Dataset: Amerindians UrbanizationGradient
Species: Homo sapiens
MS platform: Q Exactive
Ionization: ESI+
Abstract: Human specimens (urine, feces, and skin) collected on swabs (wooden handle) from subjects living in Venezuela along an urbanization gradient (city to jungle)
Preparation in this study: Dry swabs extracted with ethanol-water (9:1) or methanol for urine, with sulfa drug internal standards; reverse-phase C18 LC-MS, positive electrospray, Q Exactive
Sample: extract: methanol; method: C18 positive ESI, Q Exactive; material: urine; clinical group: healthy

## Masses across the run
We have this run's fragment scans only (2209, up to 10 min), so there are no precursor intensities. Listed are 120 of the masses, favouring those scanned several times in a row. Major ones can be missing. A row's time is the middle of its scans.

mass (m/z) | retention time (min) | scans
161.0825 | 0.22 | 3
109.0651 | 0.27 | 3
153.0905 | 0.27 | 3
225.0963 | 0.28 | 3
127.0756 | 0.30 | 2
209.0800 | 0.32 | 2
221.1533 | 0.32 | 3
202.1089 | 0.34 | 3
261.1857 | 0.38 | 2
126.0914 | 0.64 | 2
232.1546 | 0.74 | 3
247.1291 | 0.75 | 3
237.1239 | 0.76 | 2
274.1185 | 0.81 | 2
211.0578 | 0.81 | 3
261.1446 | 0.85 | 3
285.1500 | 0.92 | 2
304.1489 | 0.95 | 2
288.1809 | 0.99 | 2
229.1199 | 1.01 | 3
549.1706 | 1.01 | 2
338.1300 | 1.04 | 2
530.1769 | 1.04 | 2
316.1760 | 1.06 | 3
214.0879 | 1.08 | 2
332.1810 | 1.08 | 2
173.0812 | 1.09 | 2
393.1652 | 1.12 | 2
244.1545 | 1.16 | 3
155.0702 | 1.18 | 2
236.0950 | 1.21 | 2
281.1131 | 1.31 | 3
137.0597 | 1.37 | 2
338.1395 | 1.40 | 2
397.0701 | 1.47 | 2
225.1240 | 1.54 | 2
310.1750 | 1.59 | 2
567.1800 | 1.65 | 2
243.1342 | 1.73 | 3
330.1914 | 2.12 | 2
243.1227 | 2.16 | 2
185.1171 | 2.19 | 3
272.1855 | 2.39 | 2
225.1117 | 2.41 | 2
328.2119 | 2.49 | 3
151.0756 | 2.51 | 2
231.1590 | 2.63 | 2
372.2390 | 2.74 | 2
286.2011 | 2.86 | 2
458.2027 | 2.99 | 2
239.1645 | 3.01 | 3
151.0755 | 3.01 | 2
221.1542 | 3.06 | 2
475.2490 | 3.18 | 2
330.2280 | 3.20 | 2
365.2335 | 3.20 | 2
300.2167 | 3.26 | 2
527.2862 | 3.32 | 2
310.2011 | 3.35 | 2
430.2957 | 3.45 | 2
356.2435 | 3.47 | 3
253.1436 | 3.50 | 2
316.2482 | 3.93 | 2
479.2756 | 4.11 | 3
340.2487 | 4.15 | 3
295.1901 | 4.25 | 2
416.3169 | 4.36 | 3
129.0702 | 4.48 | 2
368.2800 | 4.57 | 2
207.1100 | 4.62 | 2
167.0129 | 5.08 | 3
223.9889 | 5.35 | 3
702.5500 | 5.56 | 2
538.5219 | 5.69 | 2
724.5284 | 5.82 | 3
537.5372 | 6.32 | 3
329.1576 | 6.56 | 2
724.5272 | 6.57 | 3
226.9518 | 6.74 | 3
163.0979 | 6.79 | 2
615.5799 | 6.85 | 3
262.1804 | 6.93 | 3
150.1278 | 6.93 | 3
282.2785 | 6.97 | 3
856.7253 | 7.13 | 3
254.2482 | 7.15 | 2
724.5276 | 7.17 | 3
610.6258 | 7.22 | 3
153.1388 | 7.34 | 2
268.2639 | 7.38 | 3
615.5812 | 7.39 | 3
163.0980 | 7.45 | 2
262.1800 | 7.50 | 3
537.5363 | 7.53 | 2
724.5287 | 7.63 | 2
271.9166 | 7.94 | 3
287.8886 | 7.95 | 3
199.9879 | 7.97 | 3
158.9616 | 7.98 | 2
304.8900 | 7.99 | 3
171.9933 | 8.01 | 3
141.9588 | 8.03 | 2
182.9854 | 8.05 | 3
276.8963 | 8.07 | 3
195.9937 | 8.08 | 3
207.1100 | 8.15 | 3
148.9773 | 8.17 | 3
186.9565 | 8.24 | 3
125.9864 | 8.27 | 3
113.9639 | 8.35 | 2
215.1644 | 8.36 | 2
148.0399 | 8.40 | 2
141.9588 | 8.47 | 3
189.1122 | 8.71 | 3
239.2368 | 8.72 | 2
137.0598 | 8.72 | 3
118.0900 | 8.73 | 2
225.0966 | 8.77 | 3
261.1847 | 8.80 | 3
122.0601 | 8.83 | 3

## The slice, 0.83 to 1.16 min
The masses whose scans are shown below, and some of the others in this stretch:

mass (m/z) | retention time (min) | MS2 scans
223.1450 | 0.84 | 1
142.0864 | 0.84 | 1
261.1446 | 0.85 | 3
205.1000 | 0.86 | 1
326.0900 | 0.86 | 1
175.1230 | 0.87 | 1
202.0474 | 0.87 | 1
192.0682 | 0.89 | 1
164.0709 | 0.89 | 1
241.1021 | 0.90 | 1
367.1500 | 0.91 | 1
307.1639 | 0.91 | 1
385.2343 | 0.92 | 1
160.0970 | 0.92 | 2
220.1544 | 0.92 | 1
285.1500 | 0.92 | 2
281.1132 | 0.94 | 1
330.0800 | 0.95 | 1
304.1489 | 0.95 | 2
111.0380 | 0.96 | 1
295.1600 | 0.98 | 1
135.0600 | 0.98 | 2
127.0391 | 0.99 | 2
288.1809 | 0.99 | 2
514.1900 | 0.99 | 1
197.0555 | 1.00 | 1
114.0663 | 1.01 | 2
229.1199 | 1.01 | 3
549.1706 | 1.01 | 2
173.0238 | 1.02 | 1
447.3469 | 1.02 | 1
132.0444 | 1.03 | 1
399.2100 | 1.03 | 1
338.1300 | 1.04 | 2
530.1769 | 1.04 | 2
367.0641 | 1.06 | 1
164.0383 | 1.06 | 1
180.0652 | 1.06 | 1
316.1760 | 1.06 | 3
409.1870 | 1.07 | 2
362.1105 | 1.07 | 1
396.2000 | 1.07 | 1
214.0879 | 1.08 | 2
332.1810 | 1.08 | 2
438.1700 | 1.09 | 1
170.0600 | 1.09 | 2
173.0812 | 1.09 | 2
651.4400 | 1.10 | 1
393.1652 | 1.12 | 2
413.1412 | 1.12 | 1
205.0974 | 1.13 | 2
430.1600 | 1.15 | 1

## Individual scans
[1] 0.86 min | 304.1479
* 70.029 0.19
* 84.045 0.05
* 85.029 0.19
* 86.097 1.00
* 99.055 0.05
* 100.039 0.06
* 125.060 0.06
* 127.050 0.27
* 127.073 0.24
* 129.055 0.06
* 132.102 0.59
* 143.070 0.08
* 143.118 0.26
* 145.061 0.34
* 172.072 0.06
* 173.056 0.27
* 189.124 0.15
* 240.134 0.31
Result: Small ions: 143.118 C7H15N2O+, 132.102 C6H14NO2+, 100.039 C4H6NO2+, 99.055 C4H7N2O+, 86.097 C5H12N+, 85.029 C4H5O2+, 84.045 C4H6NO+, 70.029 C3H4NO+. Commonly read as 86.097 (leucine or isoleucine immonium), though other structures fit.

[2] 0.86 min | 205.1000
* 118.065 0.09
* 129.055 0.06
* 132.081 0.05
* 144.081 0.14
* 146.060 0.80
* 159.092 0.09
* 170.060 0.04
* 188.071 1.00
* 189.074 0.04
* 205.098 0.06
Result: No annotation.

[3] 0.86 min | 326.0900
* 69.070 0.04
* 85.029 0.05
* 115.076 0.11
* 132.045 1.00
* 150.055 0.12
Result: Tentative formulas, best first: C13H17N3O5P+ 0.62; C11H20NO8S+ 0.14. Top candidate: [M+H]+ of C13H16N3O5P. If C13H17N3O5P+: fragment formulas: 150.055 C8H8NO2+, 132.045 C8H6NO+, 115.076 C6H11O2+, 85.029 C4H5O2+, 69.070 C5H9+.

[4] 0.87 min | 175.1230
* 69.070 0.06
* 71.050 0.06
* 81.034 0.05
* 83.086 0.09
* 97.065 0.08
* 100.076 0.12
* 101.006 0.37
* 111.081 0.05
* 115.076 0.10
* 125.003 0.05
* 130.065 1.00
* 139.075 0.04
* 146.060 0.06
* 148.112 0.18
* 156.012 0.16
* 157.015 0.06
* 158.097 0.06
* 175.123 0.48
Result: Likely formula C11H14N2 ([M+H]+, ion C11H15N2+). This scan alone may not settle the call. (p = 0.86).
Structure candidates for C11H14N2 [M+H]+, most likely first:
CC(N)Cc1c[nH]c2ccccc12, p=0.15
2,3,6,7,8,9-hexahydro-1H-pyrrolo[3,4-f]quinoline, c1cc2c(c3c1CNC3)CCCN2, p=0.05
something else, p=0.80
Peak assignments:
175.123: C11H15N2+ precursor
158.097: C11H12N+
148.112: C10H14N+
130.065: C9H8N+
83.086: C6H11+
69.070: C5H9+

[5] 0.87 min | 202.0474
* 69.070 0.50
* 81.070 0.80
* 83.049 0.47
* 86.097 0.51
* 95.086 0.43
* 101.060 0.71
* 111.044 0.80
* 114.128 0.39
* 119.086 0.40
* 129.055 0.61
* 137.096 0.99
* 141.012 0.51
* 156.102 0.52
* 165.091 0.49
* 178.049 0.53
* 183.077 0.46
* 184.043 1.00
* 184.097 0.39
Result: Small ions: 111.044 C6H7O2+, 83.049 C5H7O+.

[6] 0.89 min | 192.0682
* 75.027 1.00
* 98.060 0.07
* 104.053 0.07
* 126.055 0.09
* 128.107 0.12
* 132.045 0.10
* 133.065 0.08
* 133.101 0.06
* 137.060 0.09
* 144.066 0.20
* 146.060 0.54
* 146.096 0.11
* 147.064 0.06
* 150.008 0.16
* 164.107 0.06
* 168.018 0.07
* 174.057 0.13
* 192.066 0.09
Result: Tentatively N-acetyl-dl-methionine, CSCCC(NC(C)=O)C(=O)O (C7H13NO3S, [M+H]+). This scan alone may not settle the call. (p = 0.51).
Structure candidates for C7H13NO3S [M+H]+, most likely first:
N-acetyl-dl-methionine, CSCCC(NC(C)=O)C(=O)O, p=0.51
something else, p=0.49
Peak assignments:
144.066: C6H10NO3+
128.107: C7H14NO+
126.055: C6H8NO2+
104.053: C4H10NS+
98.060: C5H8NO+
75.027: C3H7S+

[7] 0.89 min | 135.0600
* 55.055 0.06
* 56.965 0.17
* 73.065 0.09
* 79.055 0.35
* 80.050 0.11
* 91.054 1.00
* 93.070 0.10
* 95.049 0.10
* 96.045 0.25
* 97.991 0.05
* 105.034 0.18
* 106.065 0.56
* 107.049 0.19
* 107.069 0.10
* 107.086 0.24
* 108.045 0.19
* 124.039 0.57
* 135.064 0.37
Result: Small ions: 73.065 C4H9O+, 55.055 C4H7+.

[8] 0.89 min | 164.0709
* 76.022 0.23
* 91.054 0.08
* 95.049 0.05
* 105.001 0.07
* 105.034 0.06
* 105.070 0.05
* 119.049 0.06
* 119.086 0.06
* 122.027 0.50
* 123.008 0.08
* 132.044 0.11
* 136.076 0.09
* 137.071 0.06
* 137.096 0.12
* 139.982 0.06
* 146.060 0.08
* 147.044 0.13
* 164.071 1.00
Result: Composition C9H10NO2+; not identified further.

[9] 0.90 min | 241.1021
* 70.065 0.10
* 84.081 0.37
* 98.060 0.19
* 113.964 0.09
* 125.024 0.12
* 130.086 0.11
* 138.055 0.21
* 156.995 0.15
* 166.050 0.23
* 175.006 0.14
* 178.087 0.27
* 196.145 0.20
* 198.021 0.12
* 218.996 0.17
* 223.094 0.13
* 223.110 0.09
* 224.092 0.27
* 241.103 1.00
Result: Small ions: 130.086 C6H12NO2+, 98.060 C5H8NO+, 84.081 C5H10N+, 70.065 C4H8N+. Commonly read as 84.081 (lysine or pipecolate immonium), 70.065 (proline immonium), though other structures fit.

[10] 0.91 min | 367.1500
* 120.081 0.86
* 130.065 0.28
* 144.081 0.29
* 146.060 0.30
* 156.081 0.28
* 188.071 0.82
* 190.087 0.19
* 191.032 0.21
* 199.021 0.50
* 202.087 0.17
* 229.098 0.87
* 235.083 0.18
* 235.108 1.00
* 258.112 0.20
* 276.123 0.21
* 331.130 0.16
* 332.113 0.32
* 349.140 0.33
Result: [M+H]+ of C17H22N2O7; a weak lead is 1-beta-D-Glucopyranosyl-L-tryptophan, NC(Cc1cn(C2OC(CO)C(O)C(O)C2O)c2ccccc12)C(=O)O or something close to it. (p = 0.68).
Structure candidates for C17H22N2O7 [M+H]+, most likely first:
1-beta-D-Glucopyranosyl-L-tryptophan, NC(Cc1cn(C2OC(CO)C(O)C(O)C2O)c2ccccc12)C(=O)O, p=0.26
Tryptophan 2-C-mannoside, NC(Cc1c(C2OC(CO)C(O)C(O)C2O)[nH]c2ccccc12)C(=O)O, p=0.05
something else, p=0.69
Peak assignments:
349.140: C17H21N2O6+
332.113: C17H18NO6+
331.130: C17H19N2O5+
276.123: C15H18NO4+
258.112: C15H16NO3+
235.108: C12H15N2O3+
235.083: C12H13NO4+•
229.098: C13H13N2O2+
202.087: C12H12NO2+
190.087: C11H12NO2+
188.071: C11H10NO2+
156.081: C11H10N+
146.060: C9H8NO+
144.081: C10H10N+
130.065: C9H8N+
120.081: C8H10N+

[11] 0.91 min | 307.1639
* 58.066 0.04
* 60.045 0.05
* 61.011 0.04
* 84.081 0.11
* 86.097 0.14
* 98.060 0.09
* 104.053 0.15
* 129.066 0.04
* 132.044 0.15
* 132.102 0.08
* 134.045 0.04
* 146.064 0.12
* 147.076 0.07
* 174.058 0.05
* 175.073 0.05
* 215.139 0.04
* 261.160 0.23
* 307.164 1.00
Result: Best ion formula, uncertain: C16H23N2O4+. This scan alone may not settle the call. (p = 0.53).
Peak assignments:
307.164: C16H23N2O4+ precursor
261.160: C15H21N2O2+
215.139: C10H19N2O3+
147.076: C5H11N2O3+
134.045: C4H8NO4+
132.102: C6H14NO2+
132.044: C8H6NO+
129.066: C5H9N2O2+
98.060: C5H8NO+
86.097: C5H12N+
84.081: C5H10N+
60.045: C2H6NO+
58.066: C3H8N+

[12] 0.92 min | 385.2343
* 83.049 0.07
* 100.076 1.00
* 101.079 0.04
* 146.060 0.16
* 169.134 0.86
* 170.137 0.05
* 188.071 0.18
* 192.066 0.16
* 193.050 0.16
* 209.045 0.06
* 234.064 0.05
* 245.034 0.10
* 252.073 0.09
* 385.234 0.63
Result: Tentative formulas, best first: C19H33N2O6+ 0.83. Top candidate: [M+H]+ of C19H32N2O6. If C19H33N2O6+: assigned ions: 209.045 C10H9O5+, 193.050 C10H9O4+, 192.066 C10H10NO3+, 188.071 C11H10NO2+, 169.134 C9H17N2O+, 146.060 C9H8NO+, 100.076 C5H10NO+, 83.049 C5H7O+.

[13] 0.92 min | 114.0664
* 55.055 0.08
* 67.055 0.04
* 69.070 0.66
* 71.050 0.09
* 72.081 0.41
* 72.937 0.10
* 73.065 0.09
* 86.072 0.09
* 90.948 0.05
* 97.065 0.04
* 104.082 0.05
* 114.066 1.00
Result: Best ion formula, uncertain: C4H8N3O+. This spectrum alone may not be enough to confirm it.

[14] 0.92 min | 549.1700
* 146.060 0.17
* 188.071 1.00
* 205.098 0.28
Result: Tentative formulas, best first: C29H29N2O7S+ 0.26.

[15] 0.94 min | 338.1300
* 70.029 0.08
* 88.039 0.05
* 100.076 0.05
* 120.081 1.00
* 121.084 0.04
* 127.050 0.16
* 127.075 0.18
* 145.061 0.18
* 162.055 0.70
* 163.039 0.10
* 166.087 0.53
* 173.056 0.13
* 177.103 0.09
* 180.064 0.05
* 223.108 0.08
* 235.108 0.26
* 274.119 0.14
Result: Small ions: 173.056 C6H9N2O4+, 145.061 C5H9N2O3+, 127.050 C5H7N2O2+, 120.081 C8H10N+, 100.076 C5H10NO+, 70.029 C3H4NO+. Commonly read as 120.081 (phenylalanine immonium), though other structures fit.

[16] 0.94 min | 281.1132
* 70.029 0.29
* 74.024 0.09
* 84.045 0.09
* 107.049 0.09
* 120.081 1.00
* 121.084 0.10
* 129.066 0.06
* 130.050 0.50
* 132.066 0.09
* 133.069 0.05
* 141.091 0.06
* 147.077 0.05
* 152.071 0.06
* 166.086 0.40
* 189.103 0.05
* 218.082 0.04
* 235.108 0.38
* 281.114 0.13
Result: Tentatively beta-aspartyl-phenylalanine, NC(CC(=O)NC(Cc1ccccc1)C(=O)O)C(=O)O (C13H16N2O5, [M+H]+). (p = 0.58).
Structure candidates for C13H16N2O5 [M+H]+, most likely first:
beta-aspartyl-phenylalanine, NC(CC(=O)NC(Cc1ccccc1)C(=O)O)C(=O)O, p=0.58
Asp-Phe, NC(CC(=O)O)C(=O)NC(Cc1ccccc1)C(=O)O, p=0.05
something else, p=0.37
Peak assignments:
281.114: C13H17N2O5+ precursor
235.108: C12H15N2O3+
218.082: C12H12NO3+
189.103: C11H13N2O+
166.086: C9H12NO2+
152.071: C8H10NO2+
147.077: C5H11N2O3+
141.091: C8H13O2+
132.066: C5H10NO3+
130.050: C5H8NO3+
129.066: C5H9N2O2+
120.081: C8H10N+
107.049: C7H7O+
84.045: C4H6NO+
74.024: C2H4NO2+
70.029: C3H4NO+

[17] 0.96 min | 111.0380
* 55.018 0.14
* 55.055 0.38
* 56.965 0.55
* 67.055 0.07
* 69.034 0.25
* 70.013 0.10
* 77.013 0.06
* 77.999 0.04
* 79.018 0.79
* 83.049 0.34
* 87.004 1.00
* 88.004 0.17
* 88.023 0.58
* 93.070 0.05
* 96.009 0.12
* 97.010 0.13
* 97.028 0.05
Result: Not annotated.

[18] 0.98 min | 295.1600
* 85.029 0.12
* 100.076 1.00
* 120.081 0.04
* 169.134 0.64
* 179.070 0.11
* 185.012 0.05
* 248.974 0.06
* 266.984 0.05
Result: Small ions: 100.076 C5H10NO+, 85.029 C4H5O2+. Tentative formulas, best first: C10H23N4O6+ 0.16.

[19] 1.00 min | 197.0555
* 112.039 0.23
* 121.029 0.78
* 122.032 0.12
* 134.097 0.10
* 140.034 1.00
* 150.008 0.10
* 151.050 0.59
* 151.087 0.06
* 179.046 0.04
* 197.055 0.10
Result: Tentatively 2-[(3-hydroxypyridine-2-carbonyl)amino]acetic acid, O=C(O)CNC(=O)c1ncccc1O (C8H8N2O4, [M+H]+). (p = 0.58). Likely class: Carboxylic acids and derivatives.
Structure candidates for C8H8N2O4 [M+H]+, most likely first:
2-[(3-hydroxypyridine-2-carbonyl)amino]acetic acid, O=C(O)CNC(=O)c1ncccc1O, p=0.58
something else, p=0.42
Peak assignments:
197.055: C8H9N2O4+ precursor
179.046: C8H7N2O3+
151.050: C7H7N2O2+
140.034: C6H6NO3+
121.029: C7H5O2+
112.039: C5H6NO2+

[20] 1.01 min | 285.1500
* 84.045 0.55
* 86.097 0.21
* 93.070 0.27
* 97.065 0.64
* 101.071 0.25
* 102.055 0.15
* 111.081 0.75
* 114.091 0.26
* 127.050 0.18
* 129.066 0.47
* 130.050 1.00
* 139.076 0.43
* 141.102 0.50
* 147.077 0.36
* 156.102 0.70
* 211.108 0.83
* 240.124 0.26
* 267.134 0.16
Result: Small ions: 111.081 C7H11O+, 97.065 C6H9O+, 93.070 C7H9+, 86.097 C5H12N+, 84.045 C4H6NO+. Commonly read as 86.097 (leucine or isoleucine immonium), 84.045 (glutamate or glutamine fragment), though other structures fit.

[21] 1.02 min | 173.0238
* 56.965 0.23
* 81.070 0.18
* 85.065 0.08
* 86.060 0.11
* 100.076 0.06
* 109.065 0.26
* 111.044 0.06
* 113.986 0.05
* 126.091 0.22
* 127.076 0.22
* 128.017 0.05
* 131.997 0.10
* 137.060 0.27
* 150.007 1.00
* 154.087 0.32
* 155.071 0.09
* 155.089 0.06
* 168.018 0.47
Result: Best ion formula, uncertain: C10H5O3+. May be an in-source fragment. Some main peaks are unassigned, so the spectrum may be mixed.

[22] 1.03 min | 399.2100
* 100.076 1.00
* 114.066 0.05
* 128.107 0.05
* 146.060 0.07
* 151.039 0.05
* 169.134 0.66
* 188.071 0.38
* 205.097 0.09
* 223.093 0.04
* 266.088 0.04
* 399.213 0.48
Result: Small ions: 169.134 C9H17N2O+, 100.076 C5H10NO+.

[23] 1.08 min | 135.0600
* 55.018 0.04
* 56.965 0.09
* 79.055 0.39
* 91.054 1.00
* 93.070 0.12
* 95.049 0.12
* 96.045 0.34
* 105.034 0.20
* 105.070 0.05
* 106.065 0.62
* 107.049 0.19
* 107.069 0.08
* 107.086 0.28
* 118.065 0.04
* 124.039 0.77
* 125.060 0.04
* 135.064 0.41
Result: No annotation.

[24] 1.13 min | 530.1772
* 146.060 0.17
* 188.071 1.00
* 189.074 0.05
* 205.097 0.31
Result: Tentative formulas, best first: C25H28N3O10+ 0.09.

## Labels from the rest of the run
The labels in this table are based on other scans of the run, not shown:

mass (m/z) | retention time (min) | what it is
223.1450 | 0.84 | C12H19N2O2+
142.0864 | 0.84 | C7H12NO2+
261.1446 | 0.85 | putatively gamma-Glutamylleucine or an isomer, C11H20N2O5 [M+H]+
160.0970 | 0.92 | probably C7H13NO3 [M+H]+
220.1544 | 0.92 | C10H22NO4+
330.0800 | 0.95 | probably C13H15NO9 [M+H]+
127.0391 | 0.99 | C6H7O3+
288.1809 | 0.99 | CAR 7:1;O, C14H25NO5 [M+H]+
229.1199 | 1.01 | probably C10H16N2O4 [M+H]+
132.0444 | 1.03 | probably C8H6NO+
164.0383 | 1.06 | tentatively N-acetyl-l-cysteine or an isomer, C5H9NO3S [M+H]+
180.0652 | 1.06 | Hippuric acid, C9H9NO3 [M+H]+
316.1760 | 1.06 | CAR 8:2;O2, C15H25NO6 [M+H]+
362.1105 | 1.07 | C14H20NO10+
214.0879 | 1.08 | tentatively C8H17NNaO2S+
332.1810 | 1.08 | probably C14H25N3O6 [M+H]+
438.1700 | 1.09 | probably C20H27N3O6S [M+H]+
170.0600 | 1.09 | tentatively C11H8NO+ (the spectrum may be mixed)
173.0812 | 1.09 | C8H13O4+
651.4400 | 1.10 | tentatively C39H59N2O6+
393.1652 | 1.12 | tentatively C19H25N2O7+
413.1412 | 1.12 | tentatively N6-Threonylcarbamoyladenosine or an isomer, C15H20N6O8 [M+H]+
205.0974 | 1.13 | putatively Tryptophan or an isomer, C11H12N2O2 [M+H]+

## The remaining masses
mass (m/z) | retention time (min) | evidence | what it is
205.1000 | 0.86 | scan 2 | not assigned
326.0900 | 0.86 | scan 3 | not assigned
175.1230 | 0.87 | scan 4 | probably C11H14N2 [M+H]+
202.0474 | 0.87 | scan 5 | not assigned
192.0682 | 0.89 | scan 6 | tentatively N-acetyl-dl-methionine, C7H13NO3S [M+H]+
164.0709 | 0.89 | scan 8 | probably C9H10NO2+
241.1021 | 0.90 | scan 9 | not assigned
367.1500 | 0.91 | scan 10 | tentatively 1-beta-D-Glucopyranosyl-L-tryptophan or an isomer, C17H22N2O7 [M+H]+
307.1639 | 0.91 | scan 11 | tentatively C16H23N2O4+
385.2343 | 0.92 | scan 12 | not assigned
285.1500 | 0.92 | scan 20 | not assigned
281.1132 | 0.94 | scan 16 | tentatively beta-aspartyl-phenylalanine, C13H16N2O5 [M+H]+
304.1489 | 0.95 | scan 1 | not assigned
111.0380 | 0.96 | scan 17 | not assigned
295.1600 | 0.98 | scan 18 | not assigned
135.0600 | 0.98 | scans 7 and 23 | not assigned
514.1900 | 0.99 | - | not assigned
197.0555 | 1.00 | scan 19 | tentatively 2-[(3-hydroxypyridine-2-carbonyl)amino]acetic acid, C8H8N2O4 [M+H]+
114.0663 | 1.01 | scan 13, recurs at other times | tentatively C4H8N3O+ (perhaps background, or a peak's tail)
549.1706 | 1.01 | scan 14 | not assigned
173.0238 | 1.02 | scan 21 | tentatively C10H5O3+ (the spectrum may be mixed)
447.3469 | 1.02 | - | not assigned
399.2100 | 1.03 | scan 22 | not assigned
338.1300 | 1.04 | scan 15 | not assigned
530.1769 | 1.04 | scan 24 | not assigned
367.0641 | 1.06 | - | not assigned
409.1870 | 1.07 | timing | probably [2M+H]+ of the molecule that gives 205.0974 (putatively Tryptophan or an isomer)
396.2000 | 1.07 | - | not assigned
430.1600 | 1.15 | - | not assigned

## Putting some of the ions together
- At 1.13 min, 2 masses probably come from one molecule, putatively Tryptophan or an isomer (C11H12N2O2): 205.0974 [M+H]+ and 409.1870 [2M+H]+.